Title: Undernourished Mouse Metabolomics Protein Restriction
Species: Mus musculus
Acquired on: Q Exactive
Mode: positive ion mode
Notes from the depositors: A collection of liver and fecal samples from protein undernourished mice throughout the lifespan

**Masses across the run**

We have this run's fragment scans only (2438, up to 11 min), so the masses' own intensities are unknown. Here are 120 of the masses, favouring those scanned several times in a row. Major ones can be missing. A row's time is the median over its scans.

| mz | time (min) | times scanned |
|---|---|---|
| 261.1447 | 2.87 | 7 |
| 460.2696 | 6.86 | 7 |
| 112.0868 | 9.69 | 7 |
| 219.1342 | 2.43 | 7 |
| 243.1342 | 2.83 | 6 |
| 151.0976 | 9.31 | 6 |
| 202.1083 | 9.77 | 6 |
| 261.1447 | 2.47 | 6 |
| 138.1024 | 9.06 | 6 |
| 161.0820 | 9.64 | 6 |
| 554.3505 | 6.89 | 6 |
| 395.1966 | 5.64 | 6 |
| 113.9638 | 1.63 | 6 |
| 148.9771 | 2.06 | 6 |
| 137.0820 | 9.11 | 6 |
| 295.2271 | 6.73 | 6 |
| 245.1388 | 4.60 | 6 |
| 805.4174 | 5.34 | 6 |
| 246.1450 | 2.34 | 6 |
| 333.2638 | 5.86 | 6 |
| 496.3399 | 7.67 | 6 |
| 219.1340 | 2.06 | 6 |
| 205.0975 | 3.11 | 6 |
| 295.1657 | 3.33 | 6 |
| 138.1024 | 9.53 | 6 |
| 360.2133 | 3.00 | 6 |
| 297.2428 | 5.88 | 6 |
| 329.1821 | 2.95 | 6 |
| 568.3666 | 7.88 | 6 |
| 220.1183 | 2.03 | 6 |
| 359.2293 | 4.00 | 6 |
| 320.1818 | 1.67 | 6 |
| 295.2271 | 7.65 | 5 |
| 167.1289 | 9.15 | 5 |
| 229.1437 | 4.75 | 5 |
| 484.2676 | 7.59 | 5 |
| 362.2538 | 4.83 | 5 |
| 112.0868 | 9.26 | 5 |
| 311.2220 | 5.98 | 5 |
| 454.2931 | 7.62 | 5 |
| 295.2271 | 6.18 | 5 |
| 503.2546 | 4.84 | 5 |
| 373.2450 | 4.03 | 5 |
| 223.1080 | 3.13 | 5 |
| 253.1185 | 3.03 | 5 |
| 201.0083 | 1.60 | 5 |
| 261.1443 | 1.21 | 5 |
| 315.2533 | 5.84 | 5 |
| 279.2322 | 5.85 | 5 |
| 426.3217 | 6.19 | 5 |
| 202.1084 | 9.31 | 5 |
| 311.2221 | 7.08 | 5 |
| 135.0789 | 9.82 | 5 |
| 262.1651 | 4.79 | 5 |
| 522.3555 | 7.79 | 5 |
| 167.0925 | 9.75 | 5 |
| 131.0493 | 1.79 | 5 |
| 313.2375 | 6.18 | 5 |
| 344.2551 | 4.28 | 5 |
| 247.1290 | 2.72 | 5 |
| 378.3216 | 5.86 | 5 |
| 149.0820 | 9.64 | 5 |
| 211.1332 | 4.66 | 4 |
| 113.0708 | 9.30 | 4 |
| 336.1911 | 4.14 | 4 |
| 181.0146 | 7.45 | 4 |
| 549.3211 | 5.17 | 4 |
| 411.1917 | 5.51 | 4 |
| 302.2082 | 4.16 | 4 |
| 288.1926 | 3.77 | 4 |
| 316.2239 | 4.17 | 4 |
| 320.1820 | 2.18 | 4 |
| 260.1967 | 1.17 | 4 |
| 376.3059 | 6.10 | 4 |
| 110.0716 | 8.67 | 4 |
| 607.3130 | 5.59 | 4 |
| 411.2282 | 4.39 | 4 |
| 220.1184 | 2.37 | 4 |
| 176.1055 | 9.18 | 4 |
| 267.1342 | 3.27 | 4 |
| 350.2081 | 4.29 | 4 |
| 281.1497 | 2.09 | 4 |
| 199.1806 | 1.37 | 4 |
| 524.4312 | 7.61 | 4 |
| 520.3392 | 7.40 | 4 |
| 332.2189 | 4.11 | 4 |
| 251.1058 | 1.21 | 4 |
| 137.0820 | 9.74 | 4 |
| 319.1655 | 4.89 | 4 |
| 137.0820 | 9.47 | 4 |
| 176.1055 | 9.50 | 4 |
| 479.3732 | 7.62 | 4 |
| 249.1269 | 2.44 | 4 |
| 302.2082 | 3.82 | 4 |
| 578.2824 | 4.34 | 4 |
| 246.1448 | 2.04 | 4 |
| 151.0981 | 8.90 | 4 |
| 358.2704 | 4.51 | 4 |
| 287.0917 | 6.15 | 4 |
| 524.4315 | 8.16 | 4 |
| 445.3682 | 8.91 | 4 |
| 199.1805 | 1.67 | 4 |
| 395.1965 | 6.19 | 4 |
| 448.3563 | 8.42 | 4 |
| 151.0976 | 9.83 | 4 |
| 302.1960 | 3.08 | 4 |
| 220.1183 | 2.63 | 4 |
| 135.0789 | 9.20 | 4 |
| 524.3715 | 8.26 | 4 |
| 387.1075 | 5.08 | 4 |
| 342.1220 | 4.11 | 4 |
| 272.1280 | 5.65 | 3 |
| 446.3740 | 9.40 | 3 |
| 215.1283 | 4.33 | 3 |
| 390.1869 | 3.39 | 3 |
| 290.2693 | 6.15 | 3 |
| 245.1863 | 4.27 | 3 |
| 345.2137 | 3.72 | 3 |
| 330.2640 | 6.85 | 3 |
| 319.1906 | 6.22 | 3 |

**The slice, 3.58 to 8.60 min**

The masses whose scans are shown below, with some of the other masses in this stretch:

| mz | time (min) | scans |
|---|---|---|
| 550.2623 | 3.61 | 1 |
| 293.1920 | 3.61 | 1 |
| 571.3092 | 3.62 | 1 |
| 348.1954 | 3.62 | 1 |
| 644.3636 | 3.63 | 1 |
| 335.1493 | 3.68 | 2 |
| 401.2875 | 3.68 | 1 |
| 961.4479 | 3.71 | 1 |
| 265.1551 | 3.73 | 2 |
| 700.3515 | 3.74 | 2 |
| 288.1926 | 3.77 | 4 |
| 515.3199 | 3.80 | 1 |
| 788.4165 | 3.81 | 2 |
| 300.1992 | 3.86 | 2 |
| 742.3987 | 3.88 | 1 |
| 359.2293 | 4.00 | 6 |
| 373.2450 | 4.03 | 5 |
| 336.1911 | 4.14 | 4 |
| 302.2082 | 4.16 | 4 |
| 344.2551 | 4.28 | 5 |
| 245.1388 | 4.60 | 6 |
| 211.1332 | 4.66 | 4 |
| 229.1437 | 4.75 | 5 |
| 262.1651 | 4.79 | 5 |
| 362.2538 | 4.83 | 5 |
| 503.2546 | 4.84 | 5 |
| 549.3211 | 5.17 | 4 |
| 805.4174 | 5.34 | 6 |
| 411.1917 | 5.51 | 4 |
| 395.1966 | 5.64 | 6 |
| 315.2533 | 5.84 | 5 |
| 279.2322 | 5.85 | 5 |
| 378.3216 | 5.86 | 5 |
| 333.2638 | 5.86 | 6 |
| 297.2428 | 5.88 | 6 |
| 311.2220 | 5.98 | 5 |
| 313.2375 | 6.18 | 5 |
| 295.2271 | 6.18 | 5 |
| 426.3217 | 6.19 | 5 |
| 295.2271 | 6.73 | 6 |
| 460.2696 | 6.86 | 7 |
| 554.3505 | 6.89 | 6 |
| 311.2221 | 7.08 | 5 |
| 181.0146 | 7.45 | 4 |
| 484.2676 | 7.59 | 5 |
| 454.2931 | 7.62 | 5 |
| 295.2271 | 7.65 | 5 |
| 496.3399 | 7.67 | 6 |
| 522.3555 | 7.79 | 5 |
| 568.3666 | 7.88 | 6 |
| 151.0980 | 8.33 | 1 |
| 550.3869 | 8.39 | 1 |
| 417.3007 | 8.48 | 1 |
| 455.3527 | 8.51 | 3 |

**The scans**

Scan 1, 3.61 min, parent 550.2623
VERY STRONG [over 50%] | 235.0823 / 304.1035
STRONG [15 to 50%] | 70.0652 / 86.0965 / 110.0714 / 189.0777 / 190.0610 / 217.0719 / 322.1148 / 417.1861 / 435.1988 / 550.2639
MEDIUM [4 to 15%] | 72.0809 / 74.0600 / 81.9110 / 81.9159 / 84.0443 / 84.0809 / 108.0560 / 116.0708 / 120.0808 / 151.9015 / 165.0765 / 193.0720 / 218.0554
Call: C24H36N7O8+; most likely C24H35N7O8 as [M+H]+. No structure assigned.
Peak assignments: 550.2639 C24H36N7O8+ precursor; 435.1988 C19H27N6O6+; 417.1861 C16H27N5O8+•; 322.1148 C13H16N5O5+; 235.0823 C10H11N4O3+; 218.0554 C10H8N3O3+; 217.0719 C10H9N4O2+; 193.0720 C8H9N4O2+; 190.0610 C9H8N3O2+; 189.0777 C9H9N4O+; 120.0808 C8H10N+; 116.0708 C5H10NO2+; 110.0714 C5H8N3+; 108.0560 C5H6N3+; 86.0965 C5H12N+; 84.0809 C5H10N+; 84.0443 C4H6NO+; 74.0600 C3H8NO+; 72.0809 C4H10N+; 70.0652 C4H8N+

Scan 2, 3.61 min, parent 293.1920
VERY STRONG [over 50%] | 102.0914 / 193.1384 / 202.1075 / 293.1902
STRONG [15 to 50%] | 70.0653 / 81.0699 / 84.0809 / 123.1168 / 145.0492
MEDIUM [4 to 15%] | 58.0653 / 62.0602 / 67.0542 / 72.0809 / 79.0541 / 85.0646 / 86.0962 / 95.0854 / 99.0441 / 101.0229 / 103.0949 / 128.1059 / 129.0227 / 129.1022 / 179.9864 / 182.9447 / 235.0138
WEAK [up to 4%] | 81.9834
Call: Small ions: 123.1168 C9H15+, 95.0854 C7H11+, 86.0962 C5H12N+, 84.0809 C5H10N+, 81.0699 C6H9+, 70.0653 C4H8N+, 67.0542 C5H7+, 62.0602 C2H8NO+, 58.0653 C3H8N+.

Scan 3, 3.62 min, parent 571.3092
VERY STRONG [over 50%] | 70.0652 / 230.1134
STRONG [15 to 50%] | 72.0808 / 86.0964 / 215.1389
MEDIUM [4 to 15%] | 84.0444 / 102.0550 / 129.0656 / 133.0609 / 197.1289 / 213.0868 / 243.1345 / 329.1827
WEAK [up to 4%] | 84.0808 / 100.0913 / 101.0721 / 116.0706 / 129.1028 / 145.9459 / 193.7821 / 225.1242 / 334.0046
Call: Small ions: 129.0656 C5H9N2O2+, 102.0550 C4H8NO2+, 86.0964 C5H12N+, 84.0444 C4H6NO+, 72.0808 C4H10N+, 70.0652 C4H8N+. Tentative formulas, best first: C25H43N6O9+, score 0.44.

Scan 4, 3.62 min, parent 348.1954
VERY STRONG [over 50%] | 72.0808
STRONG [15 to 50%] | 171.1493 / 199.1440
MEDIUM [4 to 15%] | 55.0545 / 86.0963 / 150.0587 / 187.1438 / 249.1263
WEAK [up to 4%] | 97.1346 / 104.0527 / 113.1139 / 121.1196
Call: [M+H]+ of C15H29N3O4S; a weak lead is Val-Val-Met, CSCCC(NC(=O)C(NC(=O)C(N)C(C)C)C(C)C)C(=O)O or something close to it.
Peak assignments: 249.1263 C10H21N2O3S+; 199.1440 C10H19N2O2+; 187.1438 C9H19N2O2+; 171.1493 C9H19N2O+; 150.0587 C5H12NO2S+; 86.0963 C5H12N+; 72.0808 C4H10N+; 55.0545 C4H7+

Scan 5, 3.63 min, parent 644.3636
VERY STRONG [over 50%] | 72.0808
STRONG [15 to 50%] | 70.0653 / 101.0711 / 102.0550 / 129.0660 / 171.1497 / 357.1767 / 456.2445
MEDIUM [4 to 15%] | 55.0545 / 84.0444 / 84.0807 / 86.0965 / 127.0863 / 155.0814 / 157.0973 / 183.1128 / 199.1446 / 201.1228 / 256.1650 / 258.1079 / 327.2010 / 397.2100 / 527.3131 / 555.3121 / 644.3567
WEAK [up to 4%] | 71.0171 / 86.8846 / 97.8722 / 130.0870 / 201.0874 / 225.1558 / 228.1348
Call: C28H50N7O10+; most likely C28H49N7O10 as [M+H]+. No structure assigned.
Structure candidates for C28H49N7O10 [M+H]+, most likely first: CC(NC(=O)C(NC(=O)C(CCC(=O)O)NC(=O)C(C)NC(=O)CNC(=O)C(NC(=O)C(N)C(C)C)C(C)C)C(C)C)C(=O)O (in silico), p=0.10; other, p=0.90
Peak assignments: 644.3567 C28H50N7O10+ precursor; 555.3121 C25H43N6O8+; 456.2445 C20H34N5O7+; 327.2010 C14H31O8+; 258.1079 C10H16N3O5+; 256.1650 C12H22N3O3+; 201.1228 C9H17N2O3+; 199.1446 C10H19N2O2+; 183.1128 C9H15N2O2+; 171.1497 C9H19N2O+; 157.0973 C7H13N2O2+; 155.0814 C7H11N2O2+; 129.0660 C5H9N2O2+; 127.0863 C6H11N2O+; 102.0550 C4H8NO2+; 101.0711 C4H9N2O+; 86.0965 C5H12N+; 84.0807 C5H10N+; 84.0444 C4H6NO+; 72.0808 C4H10N+; 70.0653 C4H8N+; 55.0545 C4H7+

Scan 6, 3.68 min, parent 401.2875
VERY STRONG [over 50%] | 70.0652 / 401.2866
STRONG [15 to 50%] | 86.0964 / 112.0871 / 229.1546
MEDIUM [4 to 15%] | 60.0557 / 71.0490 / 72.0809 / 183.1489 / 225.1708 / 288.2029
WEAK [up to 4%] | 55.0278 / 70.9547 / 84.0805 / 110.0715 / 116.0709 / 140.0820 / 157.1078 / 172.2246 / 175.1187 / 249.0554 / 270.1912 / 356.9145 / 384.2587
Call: C18H37N6O4+; most likely C18H36N6O4 as [M+H]+. No structure assigned.
Structure candidates for C18H36N6O4 [M+H]+, most likely first: Arg-Ile-Ile, CCC(C)C(NC(=O)C(NC(=O)C(N)CCCN=C(N)N)C(C)CC)C(=O)O, p=0.08; Arg-Ile-Leu, CCC(C)C(NC(=O)C(N)CCCN=C(N)N)C(=O)NC(CC(C)C)C(=O)O, p=0.04; Arg-Leu-Ile, CCC(C)C(NC(=O)C(CC(C)C)NC(=O)C(N)CCCN=C(N)N)C(=O)O, p=0.04; other, p=0.84
Peak assignments: 401.2866 C18H37N6O4+ precursor; 288.2029 C12H26N5O3+; 229.1546 C11H21N2O3+; 225.1708 C11H21N4O+; 183.1489 C10H19N2O+; 112.0871 C5H10N3+; 86.0964 C5H12N+; 72.0809 C4H10N+; 71.0490 C4H7O+; 70.0652 C4H8N+

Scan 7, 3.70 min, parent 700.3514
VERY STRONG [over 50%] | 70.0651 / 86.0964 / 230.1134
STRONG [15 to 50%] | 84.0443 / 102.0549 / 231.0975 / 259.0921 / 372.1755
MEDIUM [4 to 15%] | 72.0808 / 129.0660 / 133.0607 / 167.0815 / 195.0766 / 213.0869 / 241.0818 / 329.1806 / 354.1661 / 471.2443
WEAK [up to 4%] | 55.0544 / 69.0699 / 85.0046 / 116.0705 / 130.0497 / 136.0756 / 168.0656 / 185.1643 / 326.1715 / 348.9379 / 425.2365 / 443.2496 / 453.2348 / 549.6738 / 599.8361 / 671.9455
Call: [M+H]+ of C30H49N7O12; a weak lead is CCC(C)C(NC(=O)C(CCC(=O)O)NC(=O)C(N)CCC(=O)O)C(=O)NC(C(=O)N1CCCC1C(=O)NC(CC(N)=O)C(=O)O)C(C)C or something close to it. Class: Carboxylic acids and derivatives.
Peak assignments: 329.1806 C13H29O9+; 259.0921 C10H15N2O6+; 241.0818 C10H13N2O5+; 231.0975 C9H15N2O5+; 230.1134 C9H16N3O4+; 213.0869 C9H13N2O4+; 195.0766 C9H11N2O3+; 167.0815 C8H11N2O2+; 133.0607 C4H9N2O3+; 129.0660 C5H9N2O2+; 102.0549 C4H8NO2+; 86.0964 C5H12N+; 84.0443 C4H6NO+; 72.0808 C4H10N+; 70.0651 C4H8N+

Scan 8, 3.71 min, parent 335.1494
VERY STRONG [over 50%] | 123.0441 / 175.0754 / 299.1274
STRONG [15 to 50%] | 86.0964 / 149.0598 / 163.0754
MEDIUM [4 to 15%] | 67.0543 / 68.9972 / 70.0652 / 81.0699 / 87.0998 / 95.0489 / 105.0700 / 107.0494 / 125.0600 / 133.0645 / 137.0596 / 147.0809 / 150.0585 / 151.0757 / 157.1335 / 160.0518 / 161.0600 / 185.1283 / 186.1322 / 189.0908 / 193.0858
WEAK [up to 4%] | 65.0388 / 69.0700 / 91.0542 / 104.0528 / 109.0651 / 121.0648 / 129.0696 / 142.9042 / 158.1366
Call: Precursor loses 2 H2O to 299.1274. Small ions: 157.1335 C8H17N2O+, 151.0757 C9H11O2+, 123.0441 C7H7O2+, 105.0700 C8H9+, 95.0489 C6H7O+, 86.0964 C5H12N+, 81.0699 C6H9+, 70.0652 C4H8N+.

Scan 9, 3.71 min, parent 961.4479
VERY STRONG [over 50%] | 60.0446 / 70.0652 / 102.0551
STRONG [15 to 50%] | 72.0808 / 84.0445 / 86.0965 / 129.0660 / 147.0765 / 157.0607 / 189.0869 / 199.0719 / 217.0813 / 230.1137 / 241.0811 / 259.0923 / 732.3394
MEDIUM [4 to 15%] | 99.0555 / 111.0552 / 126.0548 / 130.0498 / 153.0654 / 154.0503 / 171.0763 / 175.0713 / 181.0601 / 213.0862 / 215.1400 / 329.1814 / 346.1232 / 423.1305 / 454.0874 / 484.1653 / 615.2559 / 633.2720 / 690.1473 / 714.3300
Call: [M+H]+ of C39H64N10O18; a weak lead is CCC(C)C(NC(=O)C(CCC(=O)O)NC(=O)C(CCC(=O)O)NC(=O)C(CO)NC(=O)C(CO)NC(=O)C(N)CO)C(=O)NC(C(=O)N1CCCC1C(=O)NC(CC(N)=O)C(=O)O)C(C)C or something close to it.
Structure candidates for C39H64N10O18 [M+H]+, most likely first: CCC(C)C(NC(=O)C(CCC(=O)O)NC(=O)C(CCC(=O)O)NC(=O)C(CO)NC(=O)C(CO)NC(=O)C(N)CO)C(=O)NC(C(=O)N1CCCC1C(=O)NC(CC(N)=O)C(=O)O)C(C)C, p=0.12; CC(C)CC(NC(=O)C(CCC(=O)O)NC(=O)C(CCC(=O)O)NC(=O)C(CO)NC(=O)C(CO)NC(=O)C(N)CO)C(=O)NC(C(=O)N1CCCC1C(=O)NC(CC(N)=O)C(=O)O)C(C)C (in silico), p=0.03; other, p=0.85
Peak assignments: 690.1473 C23H28N7O18+; 259.0923 C10H15N2O6+; 241.0811 C10H13N2O5+; 230.1137 C9H16N3O4+; 217.0813 C8H13N2O5+; 215.1400 C10H19N2O3+; 213.0862 C9H13N2O4+; 189.0869 C7H13N2O4+; 181.0601 C8H9N2O3+; 175.0713 C6H11N2O4+; 171.0763 C7H11N2O3+; 157.0607 C6H9N2O3+; 154.0503 C7H8NO3+; 153.0654 C7H9N2O2+; 147.0765 C5H11N2O3+; 130.0498 C5H8NO3+; 129.0660 C5H9N2O2+; 126.0548 C6H8NO2+; 111.0552 C5H7N2O+; 102.0551 C4H8NO2+; 99.0555 C4H7N2O+; 86.0965 C5H12N+; 84.0445 C4H6NO+; 72.0808 C4H10N+; 70.0652 C4H8N+; 60.0446 C2H6NO+

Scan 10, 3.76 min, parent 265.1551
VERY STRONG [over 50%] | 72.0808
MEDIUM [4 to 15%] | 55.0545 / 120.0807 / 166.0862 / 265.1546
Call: [M+H]+ of C14H20N2O3; probably Valylphenylalanine, CC(C)C(N)C(=O)NC(Cc1ccccc1)C(=O)O or a near isomer.
Peak assignments: 265.1546 C14H21N2O3+ precursor; 166.0862 C9H12NO2+; 120.0807 C8H10N+; 72.0808 C4H10N+; 55.0545 C4H7+

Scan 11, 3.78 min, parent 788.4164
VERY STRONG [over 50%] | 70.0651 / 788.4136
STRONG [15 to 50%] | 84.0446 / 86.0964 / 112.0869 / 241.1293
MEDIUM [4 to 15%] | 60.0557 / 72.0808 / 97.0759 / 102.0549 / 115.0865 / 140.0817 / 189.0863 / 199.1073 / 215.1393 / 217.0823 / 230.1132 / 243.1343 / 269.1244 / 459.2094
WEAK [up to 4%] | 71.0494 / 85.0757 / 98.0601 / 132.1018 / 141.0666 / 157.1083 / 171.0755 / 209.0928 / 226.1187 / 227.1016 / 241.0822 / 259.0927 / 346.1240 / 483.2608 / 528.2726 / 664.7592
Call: C33H58N9O13+; most likely C33H57N9O13 as [M+H]+. No structure assigned. Class: Polypeptides.
Peak assignments: 788.4136 C33H58N9O13+ precursor; 459.2094 C19H31N4O9+; 269.1244 C11H17N4O4+; 241.1293 C10H17N4O3+; 230.1132 C9H16N3O4+; 215.1393 C10H19N2O3+; 199.1073 C9H15N2O3+; 189.0863 C7H13N2O4+; 140.0817 C6H10N3O+; 115.0865 C5H11N2O+; 112.0869 C5H10N3+; 102.0549 C4H8NO2+; 97.0759 C5H9N2+; 86.0964 C5H12N+; 84.0446 C4H6NO+; 72.0808 C4H10N+; 70.0651 C4H8N+

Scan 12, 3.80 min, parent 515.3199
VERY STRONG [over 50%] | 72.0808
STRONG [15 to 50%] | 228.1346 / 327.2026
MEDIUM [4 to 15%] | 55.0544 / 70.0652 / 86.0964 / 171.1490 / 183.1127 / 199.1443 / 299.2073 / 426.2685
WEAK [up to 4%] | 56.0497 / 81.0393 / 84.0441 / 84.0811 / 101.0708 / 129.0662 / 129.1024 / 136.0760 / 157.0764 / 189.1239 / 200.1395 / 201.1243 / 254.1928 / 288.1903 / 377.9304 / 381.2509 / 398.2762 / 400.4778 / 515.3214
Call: C23H43N6O7+; most likely C23H42N6O7 as [M+H]+. No structure assigned.
Structure candidates for C23H42N6O7 [M+H]+, most likely first: CC(NC(=O)C(NC(=O)C(C)NC(=O)CNC(=O)C(NC(=O)C(N)C(C)C)C(C)C)C(C)C)C(=O)O (in silico), p=0.13; other, p=0.87
Peak assignments: 515.3214 C23H43N6O7+ precursor; 327.2026 C15H27N4O4+; 299.2073 C14H27N4O3+; 228.1346 C10H18N3O3+; 199.1443 C10H19N2O2+; 183.1127 C9H15N2O2+; 171.1490 C9H19N2O+; 86.0964 C5H12N+; 72.0808 C4H10N+; 70.0652 C4H8N+; 55.0544 C4H7+

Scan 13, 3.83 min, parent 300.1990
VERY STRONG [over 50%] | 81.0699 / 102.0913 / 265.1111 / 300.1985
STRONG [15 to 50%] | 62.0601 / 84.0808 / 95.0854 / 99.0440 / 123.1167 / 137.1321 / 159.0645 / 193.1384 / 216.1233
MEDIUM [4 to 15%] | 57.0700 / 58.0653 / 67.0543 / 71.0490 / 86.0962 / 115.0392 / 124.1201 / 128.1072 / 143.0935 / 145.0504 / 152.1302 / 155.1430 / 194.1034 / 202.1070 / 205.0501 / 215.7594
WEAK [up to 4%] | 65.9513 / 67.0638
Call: Small ions: 155.1430 C10H19O+, 137.1321 C10H17+, 128.1072 C7H14NO+, 123.1167 C9H15+, 102.0913 C5H12NO+, 99.0440 C5H7O2+, 95.0854 C7H11+, 86.0962 C5H12N+, 84.0808 C5H10N+, 81.0699 C6H9+, 71.0490 C4H7O+, 67.0543 C5H7+, 62.0601 C2H8NO+, 58.0653 C3H8N+, 57.0700 C4H9+.

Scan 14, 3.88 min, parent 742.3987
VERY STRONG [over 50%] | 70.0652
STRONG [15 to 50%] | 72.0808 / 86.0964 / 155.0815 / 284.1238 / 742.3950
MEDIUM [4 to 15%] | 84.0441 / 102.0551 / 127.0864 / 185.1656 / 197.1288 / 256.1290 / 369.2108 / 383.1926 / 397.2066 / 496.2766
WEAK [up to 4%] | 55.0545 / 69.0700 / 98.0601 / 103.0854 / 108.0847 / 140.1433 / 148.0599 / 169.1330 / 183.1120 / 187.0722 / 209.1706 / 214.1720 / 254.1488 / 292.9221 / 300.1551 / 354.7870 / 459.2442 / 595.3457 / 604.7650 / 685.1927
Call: [M+H]+ of C33H55N7O12; a weak lead is CCC(C)C(NC(=O)C(CCC(=O)O)NC(=O)CNC(=O)C1CCCN1C(=O)C(N)C(C)C)C(=O)NC(C(=O)NC(CCC(=O)O)C(=O)O)C(C)C or something close to it.
Structure candidates for C33H55N7O12 [M+H]+, most likely first: CCC(C)C(NC(=O)C(CCC(=O)O)NC(=O)CNC(=O)C1CCCN1C(=O)C(N)C(C)C)C(=O)NC(C(=O)NC(CCC(=O)O)C(=O)O)C(C)C, p=0.43; CC(C)CC(NC(=O)C(CCC(=O)O)NC(=O)CNC(=O)C1CCCN1C(=O)C(N)C(C)C)C(=O)NC(C(=O)NC(CCC(=O)O)C(=O)O)C(C)C (in silico), p=0.03; other, p=0.54
Peak assignments: 742.3950 C33H56N7O12+ precursor; 284.1238 C12H18N3O5+; 256.1290 C11H18N3O4+; 197.1288 C10H17N2O2+; 185.1656 C10H21N2O+; 155.0815 C7H11N2O2+; 127.0864 C6H11N2O+; 102.0551 C4H8NO2+; 86.0964 C5H12N+; 84.0441 C4H6NO+; 72.0808 C4H10N+; 70.0652 C4H8N+

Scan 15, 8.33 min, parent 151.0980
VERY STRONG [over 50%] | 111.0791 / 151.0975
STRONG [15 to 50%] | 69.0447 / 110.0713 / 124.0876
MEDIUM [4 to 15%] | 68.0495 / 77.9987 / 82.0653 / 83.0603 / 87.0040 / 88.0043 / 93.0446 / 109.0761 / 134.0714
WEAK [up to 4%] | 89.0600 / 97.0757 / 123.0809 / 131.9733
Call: Ion formula C7H11N4+; adduct and structure open.
Peak assignments: 151.0975 C7H11N4+ precursor; 134.0714 C7H8N3+; 124.0876 C6H10N3+; 110.0713 C5H8N3+; 109.0761 C6H9N2+; 93.0446 C5H5N2+; 83.0603 C4H7N2+; 82.0653 C5H8N+; 69.0447 C3H5N2+; 68.0495 C4H6N+

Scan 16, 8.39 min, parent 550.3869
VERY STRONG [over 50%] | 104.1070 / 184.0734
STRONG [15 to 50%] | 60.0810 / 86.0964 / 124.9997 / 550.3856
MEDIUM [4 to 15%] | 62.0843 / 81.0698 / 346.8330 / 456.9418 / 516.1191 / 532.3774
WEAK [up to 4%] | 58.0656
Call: LPC 20:1, C28H56NO7P, [M+H]+; lysophosphatidylcholine by its class-specific fragments. The chain is known only by its carbons and double bonds.
Peak assignments: 550.3856 C28H57NO7P+ precursor; 532.3774 C28H55NO6P+; 184.0734 C5H15NO4P+; 124.9997 C2H6O4P+; 104.1070 C5H14NO+; 86.0964 C5H12N+; 81.0698 C6H9+; 60.0810 C3H10N+

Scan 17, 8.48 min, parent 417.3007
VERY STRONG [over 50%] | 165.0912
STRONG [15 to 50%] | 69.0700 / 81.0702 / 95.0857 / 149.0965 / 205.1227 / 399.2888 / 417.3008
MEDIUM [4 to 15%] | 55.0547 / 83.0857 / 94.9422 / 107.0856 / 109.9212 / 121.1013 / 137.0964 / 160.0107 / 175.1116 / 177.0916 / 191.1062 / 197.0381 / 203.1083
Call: Ion formula C26H41O4+; adduct and structure open.
Peak assignments: 417.3008 C26H41O4+ precursor; 399.2888 C26H39O3+; 205.1227 C13H17O2+; 191.1062 C12H15O2+; 177.0916 C11H13O2+; 175.1116 C12H15O+; 165.0912 C10H13O2+; 149.0965 C10H13O+; 137.0964 C9H13O+; 121.1013 C9H13+; 107.0856 C8H11+; 95.0857 C7H11+; 83.0857 C6H11+; 81.0702 C6H9+; 69.0700 C5H9+; 55.0547 C4H7+

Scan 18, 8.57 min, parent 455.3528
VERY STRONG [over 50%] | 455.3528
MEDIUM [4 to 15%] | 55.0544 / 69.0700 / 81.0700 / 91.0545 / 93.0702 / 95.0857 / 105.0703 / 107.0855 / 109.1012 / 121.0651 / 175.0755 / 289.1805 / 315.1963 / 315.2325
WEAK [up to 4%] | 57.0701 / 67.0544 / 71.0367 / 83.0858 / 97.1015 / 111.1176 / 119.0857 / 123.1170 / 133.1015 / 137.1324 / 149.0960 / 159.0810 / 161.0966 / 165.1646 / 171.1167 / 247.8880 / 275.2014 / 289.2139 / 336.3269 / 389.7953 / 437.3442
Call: Ion formula C30H47O3+; adduct and structure open.
Peak assignments: 455.3528 C30H47O3+ precursor; 315.2325 C21H31O2+; 315.1963 C20H27O3+; 289.1805 C18H25O3+; 275.2014 C18H27O2+; 175.0755 C11H11O2+; 171.1167 C13H15+; 165.1646 C12H21+; 161.0966 C11H13O+; 159.0810 C11H11O+; 149.0960 C10H13O+; 137.1324 C10H17+; 133.1015 C10H13+; 123.1170 C9H15+; 121.0651 C8H9O+; 119.0857 C9H11+; 111.1176 C8H15+; 109.1012 C8H13+; 107.0855 C8H11+; 105.0703 C8H9+; 97.1015 C7H13+; 95.0857 C7H11+; 93.0702 C7H9+; 91.0545 C7H7+; 83.0858 C6H11+; 81.0700 C6H9+; 69.0700 C5H9+; 67.0544 C5H7+; 57.0701 C4H9+; 55.0544 C4H7+

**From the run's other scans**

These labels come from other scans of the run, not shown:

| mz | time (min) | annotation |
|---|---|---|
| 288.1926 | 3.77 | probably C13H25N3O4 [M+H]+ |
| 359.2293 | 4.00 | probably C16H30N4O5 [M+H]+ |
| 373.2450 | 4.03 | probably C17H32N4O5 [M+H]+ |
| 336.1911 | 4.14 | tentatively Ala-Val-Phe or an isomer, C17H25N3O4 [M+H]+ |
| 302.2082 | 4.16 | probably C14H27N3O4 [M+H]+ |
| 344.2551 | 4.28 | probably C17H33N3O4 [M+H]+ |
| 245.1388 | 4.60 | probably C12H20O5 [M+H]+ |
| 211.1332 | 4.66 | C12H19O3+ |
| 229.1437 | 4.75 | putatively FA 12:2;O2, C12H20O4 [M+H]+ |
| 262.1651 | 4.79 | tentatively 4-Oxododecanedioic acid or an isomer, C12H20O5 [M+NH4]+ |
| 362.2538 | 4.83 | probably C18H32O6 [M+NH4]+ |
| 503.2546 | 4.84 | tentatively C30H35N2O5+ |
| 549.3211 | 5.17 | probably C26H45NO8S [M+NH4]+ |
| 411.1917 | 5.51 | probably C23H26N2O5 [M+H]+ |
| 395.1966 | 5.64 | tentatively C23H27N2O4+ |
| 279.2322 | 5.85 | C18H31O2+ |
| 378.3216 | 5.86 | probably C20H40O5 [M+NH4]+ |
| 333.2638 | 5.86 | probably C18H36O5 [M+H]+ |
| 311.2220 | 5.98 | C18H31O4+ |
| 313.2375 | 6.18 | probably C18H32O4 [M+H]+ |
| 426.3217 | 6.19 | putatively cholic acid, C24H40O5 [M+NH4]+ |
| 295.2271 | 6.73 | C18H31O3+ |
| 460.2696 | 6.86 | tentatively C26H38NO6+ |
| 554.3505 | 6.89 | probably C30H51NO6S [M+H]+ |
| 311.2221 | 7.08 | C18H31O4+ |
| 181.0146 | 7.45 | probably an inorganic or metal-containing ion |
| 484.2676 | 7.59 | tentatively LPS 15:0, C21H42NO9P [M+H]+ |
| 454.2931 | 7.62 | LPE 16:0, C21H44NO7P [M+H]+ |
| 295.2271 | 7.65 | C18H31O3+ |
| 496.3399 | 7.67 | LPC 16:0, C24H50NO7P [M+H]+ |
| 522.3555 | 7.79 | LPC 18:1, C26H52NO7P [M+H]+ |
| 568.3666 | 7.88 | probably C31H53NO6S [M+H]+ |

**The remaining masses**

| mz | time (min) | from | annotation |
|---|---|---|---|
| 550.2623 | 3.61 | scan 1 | probably C24H35N7O8 [M+H]+ |
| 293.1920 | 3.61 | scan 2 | unknown |
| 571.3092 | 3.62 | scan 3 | unknown |
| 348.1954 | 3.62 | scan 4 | tentatively Val-Val-Met or an isomer, C15H29N3O4S [M+H]+ |
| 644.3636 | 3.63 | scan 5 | probably C28H49N7O10 [M+H]+ |
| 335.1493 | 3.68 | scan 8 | unknown |
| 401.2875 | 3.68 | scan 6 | probably C18H36N6O4 [M+H]+ |
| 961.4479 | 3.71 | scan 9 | tentatively CCC(C)C(NC(=O)C(CCC(=O)O)NC(=O)C(CCC(=O)O)NC(=O)C(CO)NC(=O)C(CO)NC(=O)C(N)CO)C(=O)NC(C(=O)N1CCCC1C(=O)NC(CC(N)=O)C(=O)O)C(C)C or an isomer, C39H64N10O18 [M+H]+ |
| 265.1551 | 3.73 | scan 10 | likely Valylphenylalanine or an isomer, C14H20N2O3 [M+H]+ |
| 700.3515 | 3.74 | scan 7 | tentatively CCC(C)C(NC(=O)C(CCC(=O)O)NC(=O)C(N)CCC(=O)O)C(=O)NC(C(=O)N1CCCC1C(=O)NC(CC(N)=O)C(=O)O)C(C)C or an isomer, C30H49N7O12 [M+H]+ |
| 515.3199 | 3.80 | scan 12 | probably C23H42N6O7 [M+H]+ |
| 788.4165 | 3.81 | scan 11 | probably C33H57N9O13 [M+H]+ |
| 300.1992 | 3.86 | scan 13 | unknown |
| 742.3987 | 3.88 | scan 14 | tentatively CCC(C)C(NC(=O)C(CCC(=O)O)NC(=O)CNC(=O)C1CCCN1C(=O)C(N)C(C)C)C(=O)NC(C(=O)NC(CCC(=O)O)C(=O)O)C(C)C or an isomer, C33H55N7O12 [M+H]+ |
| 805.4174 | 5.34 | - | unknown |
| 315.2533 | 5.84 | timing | probably [M+H-H2O]+ of the molecule that gives 333.2638 (C18H36O5) |
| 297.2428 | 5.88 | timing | probably [M+H-2H2O]+ of the molecule that gives 333.2638 (C18H36O5) |
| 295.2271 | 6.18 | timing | probably [M+H-H2O]+ of the molecule that gives 313.2375 (C18H32O4) |
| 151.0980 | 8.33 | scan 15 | C7H11N4+ |
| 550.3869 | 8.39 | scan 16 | LPC 20:1, C28H56NO7P [M+H]+ |
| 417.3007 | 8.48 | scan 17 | C26H41O4+ |
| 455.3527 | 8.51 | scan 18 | C30H47O3+ |

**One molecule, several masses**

- At 5.86 min, 3 masses probably come from one molecule, C18H36O5: 333.2638 [M+H]+, 315.2533 [M+H-H2O]+ and 297.2428 [M+H-2H2O]+.
- At 6.18 min, 2 masses probably come from one molecule, C18H32O4: 313.2375 [M+H]+ and 295.2271 [M+H-H2O]+.